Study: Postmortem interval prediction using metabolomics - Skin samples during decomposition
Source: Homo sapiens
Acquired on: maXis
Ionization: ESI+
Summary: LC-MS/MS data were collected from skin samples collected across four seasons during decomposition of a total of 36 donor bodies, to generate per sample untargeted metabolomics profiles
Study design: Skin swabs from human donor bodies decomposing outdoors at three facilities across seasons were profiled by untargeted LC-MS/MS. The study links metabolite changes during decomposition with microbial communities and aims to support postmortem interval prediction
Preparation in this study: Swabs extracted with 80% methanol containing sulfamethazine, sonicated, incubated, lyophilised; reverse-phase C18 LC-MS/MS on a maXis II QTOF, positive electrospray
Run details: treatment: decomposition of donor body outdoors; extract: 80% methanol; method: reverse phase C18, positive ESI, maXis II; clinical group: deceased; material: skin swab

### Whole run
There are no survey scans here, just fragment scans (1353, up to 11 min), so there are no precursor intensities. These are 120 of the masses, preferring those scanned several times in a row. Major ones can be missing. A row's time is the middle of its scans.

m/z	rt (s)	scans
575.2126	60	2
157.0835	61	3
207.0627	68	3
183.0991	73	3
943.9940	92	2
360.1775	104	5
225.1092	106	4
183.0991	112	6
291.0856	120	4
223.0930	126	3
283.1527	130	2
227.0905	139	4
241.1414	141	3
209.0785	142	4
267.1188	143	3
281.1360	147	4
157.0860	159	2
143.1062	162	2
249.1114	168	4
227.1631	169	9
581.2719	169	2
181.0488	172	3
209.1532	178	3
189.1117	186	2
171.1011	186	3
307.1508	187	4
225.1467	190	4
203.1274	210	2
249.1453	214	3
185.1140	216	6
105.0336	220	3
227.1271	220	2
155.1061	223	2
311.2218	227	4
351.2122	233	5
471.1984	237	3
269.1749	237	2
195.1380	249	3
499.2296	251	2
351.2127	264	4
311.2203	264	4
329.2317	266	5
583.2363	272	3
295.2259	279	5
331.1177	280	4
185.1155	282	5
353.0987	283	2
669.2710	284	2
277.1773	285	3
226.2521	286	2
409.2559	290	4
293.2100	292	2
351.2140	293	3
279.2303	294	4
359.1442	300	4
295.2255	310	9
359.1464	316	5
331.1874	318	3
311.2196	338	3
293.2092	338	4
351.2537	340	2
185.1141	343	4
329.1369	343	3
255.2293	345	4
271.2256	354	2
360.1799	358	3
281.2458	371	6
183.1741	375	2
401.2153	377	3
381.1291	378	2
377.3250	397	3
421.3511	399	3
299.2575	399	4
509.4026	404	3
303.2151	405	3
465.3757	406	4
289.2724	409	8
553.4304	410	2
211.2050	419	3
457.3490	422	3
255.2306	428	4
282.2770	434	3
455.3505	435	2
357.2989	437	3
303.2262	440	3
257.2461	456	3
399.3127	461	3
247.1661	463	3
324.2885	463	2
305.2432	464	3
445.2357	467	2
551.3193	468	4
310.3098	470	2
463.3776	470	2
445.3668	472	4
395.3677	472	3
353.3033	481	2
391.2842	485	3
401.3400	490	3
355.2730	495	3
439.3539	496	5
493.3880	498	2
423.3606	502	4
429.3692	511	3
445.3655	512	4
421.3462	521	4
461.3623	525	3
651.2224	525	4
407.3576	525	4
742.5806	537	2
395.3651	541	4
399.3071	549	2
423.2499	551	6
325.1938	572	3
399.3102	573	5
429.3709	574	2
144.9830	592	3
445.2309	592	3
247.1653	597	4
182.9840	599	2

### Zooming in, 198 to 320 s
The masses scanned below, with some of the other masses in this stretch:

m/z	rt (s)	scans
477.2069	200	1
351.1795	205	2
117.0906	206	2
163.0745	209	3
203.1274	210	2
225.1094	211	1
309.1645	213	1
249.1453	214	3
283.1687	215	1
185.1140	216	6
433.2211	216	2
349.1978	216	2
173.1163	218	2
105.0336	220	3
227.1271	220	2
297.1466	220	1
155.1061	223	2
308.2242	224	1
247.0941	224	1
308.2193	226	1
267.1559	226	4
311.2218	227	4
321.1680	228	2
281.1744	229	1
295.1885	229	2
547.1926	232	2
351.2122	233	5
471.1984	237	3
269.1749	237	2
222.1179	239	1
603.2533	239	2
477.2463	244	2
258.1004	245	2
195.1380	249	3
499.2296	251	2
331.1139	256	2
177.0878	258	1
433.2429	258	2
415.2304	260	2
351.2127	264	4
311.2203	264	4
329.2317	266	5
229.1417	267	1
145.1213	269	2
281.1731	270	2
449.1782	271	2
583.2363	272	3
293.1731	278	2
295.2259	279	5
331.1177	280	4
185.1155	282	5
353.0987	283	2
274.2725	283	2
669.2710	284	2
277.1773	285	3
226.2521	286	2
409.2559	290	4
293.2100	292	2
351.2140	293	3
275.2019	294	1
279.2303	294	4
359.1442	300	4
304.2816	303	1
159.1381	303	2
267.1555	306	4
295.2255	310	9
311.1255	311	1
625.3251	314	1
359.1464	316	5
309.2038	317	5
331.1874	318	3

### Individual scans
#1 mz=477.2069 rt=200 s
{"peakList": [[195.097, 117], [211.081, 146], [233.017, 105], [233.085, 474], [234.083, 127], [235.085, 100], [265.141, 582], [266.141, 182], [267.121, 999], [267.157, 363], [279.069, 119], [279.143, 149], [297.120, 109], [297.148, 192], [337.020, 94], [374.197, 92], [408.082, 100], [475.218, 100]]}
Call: C25H33O9+; most likely C25H32O9 as [M+H]+. No structure assigned. A better scan would help confirm this. Confidence 0.72.
Fragment ions: 297.148 C19H21O3+ loss of C6H12O6 | 297.120 C11H21O9+ loss of C14H12 | 279.143 C12H23O7+ loss of C13H10O2 | 279.069 C10H15O9+ loss of C15H18 | 267.157 C15H23O4+ | 267.121 C14H19O5+ | 211.081 C7H15O7+

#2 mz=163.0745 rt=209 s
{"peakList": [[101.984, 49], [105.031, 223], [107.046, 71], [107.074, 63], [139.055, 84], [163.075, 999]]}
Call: The ion is C10H11O2+. A better scan would help confirm this.

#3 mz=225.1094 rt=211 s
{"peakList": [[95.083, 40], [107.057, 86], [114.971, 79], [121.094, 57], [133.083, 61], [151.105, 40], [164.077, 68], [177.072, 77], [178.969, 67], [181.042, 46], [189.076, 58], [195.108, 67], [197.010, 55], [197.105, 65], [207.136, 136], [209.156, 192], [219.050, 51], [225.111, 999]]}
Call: Tentative composition C12H17O4+. A better scan would help confirm this.

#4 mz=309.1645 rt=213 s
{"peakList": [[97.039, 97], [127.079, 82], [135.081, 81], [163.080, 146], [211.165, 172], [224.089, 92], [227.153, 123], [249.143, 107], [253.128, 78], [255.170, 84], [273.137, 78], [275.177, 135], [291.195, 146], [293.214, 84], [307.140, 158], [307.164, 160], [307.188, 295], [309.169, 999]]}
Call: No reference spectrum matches. No formula scored well. Mass differences fit H2S to 275.177, C2H4O2 to 249.143.

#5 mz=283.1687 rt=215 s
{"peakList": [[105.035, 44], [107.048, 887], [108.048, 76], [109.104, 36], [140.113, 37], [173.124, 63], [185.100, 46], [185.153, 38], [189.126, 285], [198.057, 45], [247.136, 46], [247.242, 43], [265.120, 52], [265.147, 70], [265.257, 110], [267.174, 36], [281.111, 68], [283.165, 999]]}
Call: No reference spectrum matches. Ranked ion formulas (unconfirmed): C19H23O2+ 0.50. If right, neutral C19H22O2, [M+H]+. If C19H23O2+: assigned product ions: 189.126 C13H17O+, 107.048 C7H7O+, 105.035 C7H5O+.

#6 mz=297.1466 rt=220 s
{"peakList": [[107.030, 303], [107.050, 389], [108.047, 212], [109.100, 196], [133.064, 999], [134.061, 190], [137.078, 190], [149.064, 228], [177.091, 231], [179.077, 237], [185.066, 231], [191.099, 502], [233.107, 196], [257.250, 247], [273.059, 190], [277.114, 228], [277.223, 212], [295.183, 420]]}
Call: The ion is C19H21O3+. A better scan would help confirm this. Much of the strong signal is not assigned to this ion.

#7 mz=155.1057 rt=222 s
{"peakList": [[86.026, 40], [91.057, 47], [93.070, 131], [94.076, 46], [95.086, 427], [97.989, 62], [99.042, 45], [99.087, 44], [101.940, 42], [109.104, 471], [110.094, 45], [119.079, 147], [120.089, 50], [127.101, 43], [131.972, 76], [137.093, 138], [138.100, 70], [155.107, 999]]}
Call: The ion is C9H15O2+.

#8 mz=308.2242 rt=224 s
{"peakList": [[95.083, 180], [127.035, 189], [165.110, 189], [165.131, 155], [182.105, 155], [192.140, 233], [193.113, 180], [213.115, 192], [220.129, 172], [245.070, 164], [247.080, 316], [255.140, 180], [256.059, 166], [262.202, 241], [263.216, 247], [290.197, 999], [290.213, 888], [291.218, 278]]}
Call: Tentative composition C18H30NO3+. A better scan would help confirm this.

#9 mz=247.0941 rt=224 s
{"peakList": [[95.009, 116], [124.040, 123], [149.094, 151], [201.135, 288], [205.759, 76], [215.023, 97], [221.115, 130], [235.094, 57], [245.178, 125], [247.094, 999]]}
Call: Tentative composition C12H16NaO4+. This ion alone may not settle the call.

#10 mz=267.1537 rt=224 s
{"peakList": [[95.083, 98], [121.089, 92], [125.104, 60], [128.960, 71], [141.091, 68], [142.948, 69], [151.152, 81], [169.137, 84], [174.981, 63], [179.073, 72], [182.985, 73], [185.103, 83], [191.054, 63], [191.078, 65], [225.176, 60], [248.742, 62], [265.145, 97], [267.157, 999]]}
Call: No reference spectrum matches. No formula scored well.

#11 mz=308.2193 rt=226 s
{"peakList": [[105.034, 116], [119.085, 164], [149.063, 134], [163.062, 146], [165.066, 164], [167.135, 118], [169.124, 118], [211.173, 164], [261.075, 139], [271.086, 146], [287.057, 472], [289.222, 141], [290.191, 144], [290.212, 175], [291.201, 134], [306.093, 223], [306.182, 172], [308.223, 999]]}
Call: Tentative composition C18H30NO3+. A better scan would help confirm this.

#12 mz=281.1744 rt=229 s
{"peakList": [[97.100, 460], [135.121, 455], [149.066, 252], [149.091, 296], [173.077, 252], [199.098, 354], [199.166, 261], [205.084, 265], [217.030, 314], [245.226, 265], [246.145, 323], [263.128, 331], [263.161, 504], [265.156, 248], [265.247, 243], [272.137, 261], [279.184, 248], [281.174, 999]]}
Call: Tentative composition C16H25O4+. A better scan would help confirm this. Much of the strong signal is not assigned to this ion.

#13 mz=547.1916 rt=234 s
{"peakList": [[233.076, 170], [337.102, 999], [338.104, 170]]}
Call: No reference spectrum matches. No formula scored well.

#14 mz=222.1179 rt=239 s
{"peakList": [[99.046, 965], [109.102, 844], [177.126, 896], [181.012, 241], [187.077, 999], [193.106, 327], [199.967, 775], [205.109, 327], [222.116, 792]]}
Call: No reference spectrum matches. No formula scored well.

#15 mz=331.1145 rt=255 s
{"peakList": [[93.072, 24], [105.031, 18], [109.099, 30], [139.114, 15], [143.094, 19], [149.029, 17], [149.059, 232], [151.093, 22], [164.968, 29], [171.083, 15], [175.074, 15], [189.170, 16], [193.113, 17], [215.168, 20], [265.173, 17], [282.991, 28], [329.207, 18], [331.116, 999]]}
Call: C18H19O6+; most likely C18H18O6 as [M+H]+. No structure assigned. A better scan would help confirm this. Confidence 0.74.
Fragment ions: 331.116 precursor | 175.074 C11H11O2+ loss of C7H8O4 | 149.059 C9H9O2+ loss of C9H10O4 | 93.072 C7H9+

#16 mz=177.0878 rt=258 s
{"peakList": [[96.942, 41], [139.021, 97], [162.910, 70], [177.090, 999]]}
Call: Tentative composition C9H14NaO2+. A better scan would help confirm this.

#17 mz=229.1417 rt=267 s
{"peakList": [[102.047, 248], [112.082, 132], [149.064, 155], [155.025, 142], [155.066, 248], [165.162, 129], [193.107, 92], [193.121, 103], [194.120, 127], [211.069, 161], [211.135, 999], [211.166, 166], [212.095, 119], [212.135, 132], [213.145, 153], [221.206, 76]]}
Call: The ion is C12H21O4+. A better scan would help confirm this.

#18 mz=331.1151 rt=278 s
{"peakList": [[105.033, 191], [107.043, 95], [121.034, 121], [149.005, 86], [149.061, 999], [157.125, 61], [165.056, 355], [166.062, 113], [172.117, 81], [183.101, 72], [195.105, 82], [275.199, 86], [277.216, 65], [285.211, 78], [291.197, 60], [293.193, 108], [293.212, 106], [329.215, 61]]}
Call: C18H19O6+; most likely C18H18O6 as [M+H]+. No structure assigned. A better scan would help confirm this. Confidence 0.92.
Fragment ions: 183.101 C10H15O3+ loss of C8H4O3 | 165.056 C9H9O3+ loss of C9H10O3 | 149.061 C9H9O2+ loss of C9H10O4 | 105.033 C7H5O+
Structure candidates for C18H18O6 [M+H]+, most likely first: O=C(OCCOCCOC(=O)c1ccc(O)cc1)c1ccccc1 (in silico): 0.07 | O=C(OCCOCCOC(=O)c1ccccc1O)c1ccccc1 (in silico): 0.04 | none of these: 0.89

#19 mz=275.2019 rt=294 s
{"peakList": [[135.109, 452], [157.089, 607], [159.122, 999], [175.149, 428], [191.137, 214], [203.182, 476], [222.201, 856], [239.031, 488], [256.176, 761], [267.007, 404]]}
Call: The ion is C18H27O2+. A better scan would help confirm this.

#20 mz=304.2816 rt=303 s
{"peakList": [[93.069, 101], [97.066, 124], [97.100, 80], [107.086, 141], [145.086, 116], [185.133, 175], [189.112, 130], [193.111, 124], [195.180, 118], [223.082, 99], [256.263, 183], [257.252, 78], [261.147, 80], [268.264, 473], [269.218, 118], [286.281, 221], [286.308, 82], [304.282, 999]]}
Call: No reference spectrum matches. No formula scored well. Mass differences fit 2 H2O to 268.264. Small ions: 97.100 C7H13+.

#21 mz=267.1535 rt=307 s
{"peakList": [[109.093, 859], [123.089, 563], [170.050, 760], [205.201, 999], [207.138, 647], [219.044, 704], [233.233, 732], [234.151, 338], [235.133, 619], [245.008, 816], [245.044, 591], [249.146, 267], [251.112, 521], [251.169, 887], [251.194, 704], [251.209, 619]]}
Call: Tentative composition C13H24NaO4+. This ion alone may not settle the call.

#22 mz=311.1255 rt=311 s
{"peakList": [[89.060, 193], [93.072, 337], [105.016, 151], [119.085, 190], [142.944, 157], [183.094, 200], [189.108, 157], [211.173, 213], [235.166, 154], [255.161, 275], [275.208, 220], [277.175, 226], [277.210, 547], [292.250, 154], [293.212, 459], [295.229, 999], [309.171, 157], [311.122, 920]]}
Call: Tentative composition C14H19N2O6+. The call may need more than this one scan. Much of the strong signal is not assigned to this ion.

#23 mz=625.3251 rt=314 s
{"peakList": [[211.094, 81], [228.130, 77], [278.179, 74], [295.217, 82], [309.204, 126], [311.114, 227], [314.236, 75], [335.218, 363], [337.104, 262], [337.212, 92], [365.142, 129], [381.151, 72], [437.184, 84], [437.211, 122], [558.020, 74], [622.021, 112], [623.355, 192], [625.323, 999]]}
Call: Tentative composition C30H50NaO12+.
Fragment ions: 625.323 precursor | 437.211 C21H34NaO8+ loss of C9H16O4 | 337.212 C21H30NaO2+ | 311.114 C15H19O7+ | 211.094 C9H16NaO4+

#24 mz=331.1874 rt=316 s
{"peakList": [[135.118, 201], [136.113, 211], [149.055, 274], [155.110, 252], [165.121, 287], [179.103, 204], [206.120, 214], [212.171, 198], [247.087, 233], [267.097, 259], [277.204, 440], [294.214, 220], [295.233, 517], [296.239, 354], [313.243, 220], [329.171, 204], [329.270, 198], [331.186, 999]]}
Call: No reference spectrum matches. No formula scored well. Small ions: 136.113 C9H14N+, 135.118 C10H15+.

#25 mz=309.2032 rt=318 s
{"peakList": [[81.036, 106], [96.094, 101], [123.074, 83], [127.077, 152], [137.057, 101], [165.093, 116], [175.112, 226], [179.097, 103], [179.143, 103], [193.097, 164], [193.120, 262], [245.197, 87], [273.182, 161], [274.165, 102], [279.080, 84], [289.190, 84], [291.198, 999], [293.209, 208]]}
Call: Probably FA 18:4;O2, C18H28O4, as [M+H]+. A better scan would help confirm this. Confidence 0.77.
Fragment ions: 291.198 C18H27O3+ loss of H2O | 179.143 C12H19O+ loss of C6H10O3 | 175.112 C12H15O+ loss of C6H14O3 | 127.077 C7H11O2+ loss of C11H18O2

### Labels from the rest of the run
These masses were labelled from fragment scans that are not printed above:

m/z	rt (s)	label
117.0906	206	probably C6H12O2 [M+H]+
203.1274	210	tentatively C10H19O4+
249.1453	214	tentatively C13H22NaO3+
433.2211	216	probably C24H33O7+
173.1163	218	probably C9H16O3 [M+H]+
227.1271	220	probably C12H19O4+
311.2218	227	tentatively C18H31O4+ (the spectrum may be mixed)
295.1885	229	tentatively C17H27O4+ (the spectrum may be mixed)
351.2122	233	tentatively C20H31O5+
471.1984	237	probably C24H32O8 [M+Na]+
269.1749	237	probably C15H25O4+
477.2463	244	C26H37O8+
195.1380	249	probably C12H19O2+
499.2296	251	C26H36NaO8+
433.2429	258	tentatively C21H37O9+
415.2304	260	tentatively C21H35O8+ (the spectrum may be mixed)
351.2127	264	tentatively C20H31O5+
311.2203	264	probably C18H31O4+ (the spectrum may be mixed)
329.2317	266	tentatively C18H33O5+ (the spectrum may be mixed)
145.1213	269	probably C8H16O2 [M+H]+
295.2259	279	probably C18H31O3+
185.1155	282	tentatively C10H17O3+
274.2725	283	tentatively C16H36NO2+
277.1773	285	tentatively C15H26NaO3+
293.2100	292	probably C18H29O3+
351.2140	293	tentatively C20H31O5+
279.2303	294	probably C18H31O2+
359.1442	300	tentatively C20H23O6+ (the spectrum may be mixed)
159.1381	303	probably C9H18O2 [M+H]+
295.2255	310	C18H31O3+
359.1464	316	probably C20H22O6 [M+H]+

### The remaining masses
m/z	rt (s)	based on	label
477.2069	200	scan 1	probably C25H32O9 [M+H]+
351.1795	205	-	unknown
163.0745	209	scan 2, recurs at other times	probably C10H11O2+ (perhaps background, or a peak's tail)
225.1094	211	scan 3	tentatively C12H17O4+
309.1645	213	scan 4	unknown
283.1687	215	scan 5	unknown
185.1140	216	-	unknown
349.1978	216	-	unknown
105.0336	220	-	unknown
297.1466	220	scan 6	probably C19H21O3+ (the spectrum may be mixed)
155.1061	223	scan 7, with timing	probably [M+H-H2O]+ of the molecule that gives 173.1163 (C9H16O3)
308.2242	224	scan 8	tentatively C18H30NO3+
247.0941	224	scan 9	tentatively C12H16NaO4+
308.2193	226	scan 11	tentatively C18H30NO3+
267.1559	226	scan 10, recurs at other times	unknown (perhaps background, or a peak's tail)
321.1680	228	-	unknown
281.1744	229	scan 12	tentatively C16H25O4+ (the spectrum may be mixed)
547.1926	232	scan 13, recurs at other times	unknown (perhaps background, or a peak's tail)
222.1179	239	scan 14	unknown
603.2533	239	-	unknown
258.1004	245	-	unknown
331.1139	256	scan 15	probably C18H18O6 [M+H]+
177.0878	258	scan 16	tentatively C9H14NaO2+
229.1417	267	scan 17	probably C12H21O4+
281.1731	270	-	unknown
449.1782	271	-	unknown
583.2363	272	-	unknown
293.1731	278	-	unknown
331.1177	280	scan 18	probably C18H18O6 [M+H]+
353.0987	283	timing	probably [M+Na]+ of the molecule that gives 331.1177 (C18H18O6)
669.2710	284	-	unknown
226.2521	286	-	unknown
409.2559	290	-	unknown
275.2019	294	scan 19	probably C18H27O2+
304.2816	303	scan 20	unknown
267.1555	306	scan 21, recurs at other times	tentatively C13H24NaO4+ (perhaps background, or a peak's tail)
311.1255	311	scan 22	tentatively C14H19N2O6+ (the spectrum may be mixed)
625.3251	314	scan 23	tentatively C30H50NaO12+
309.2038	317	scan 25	likely FA 18:4;O2, C18H28O4 [M+H]+
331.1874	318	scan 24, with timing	probably [M+Na]+ of the molecule that gives 309.2038 (likely FA 18:4;O2)

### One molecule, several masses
- At 218 s, 2 masses probably come from one molecule, C9H16O3: 173.1163 [M+H]+ and 155.1061 [M+H-H2O]+.
- At 280 s, 2 masses probably come from one molecule, C18H18O6: 331.1177 [M+H]+ and 353.0987 [M+Na]+.
- At 317 s, 2 masses probably come from one molecule, likely FA 18:4;O2 (C18H28O4): 309.2038 [M+H]+ and 331.1874 [M+Na]+.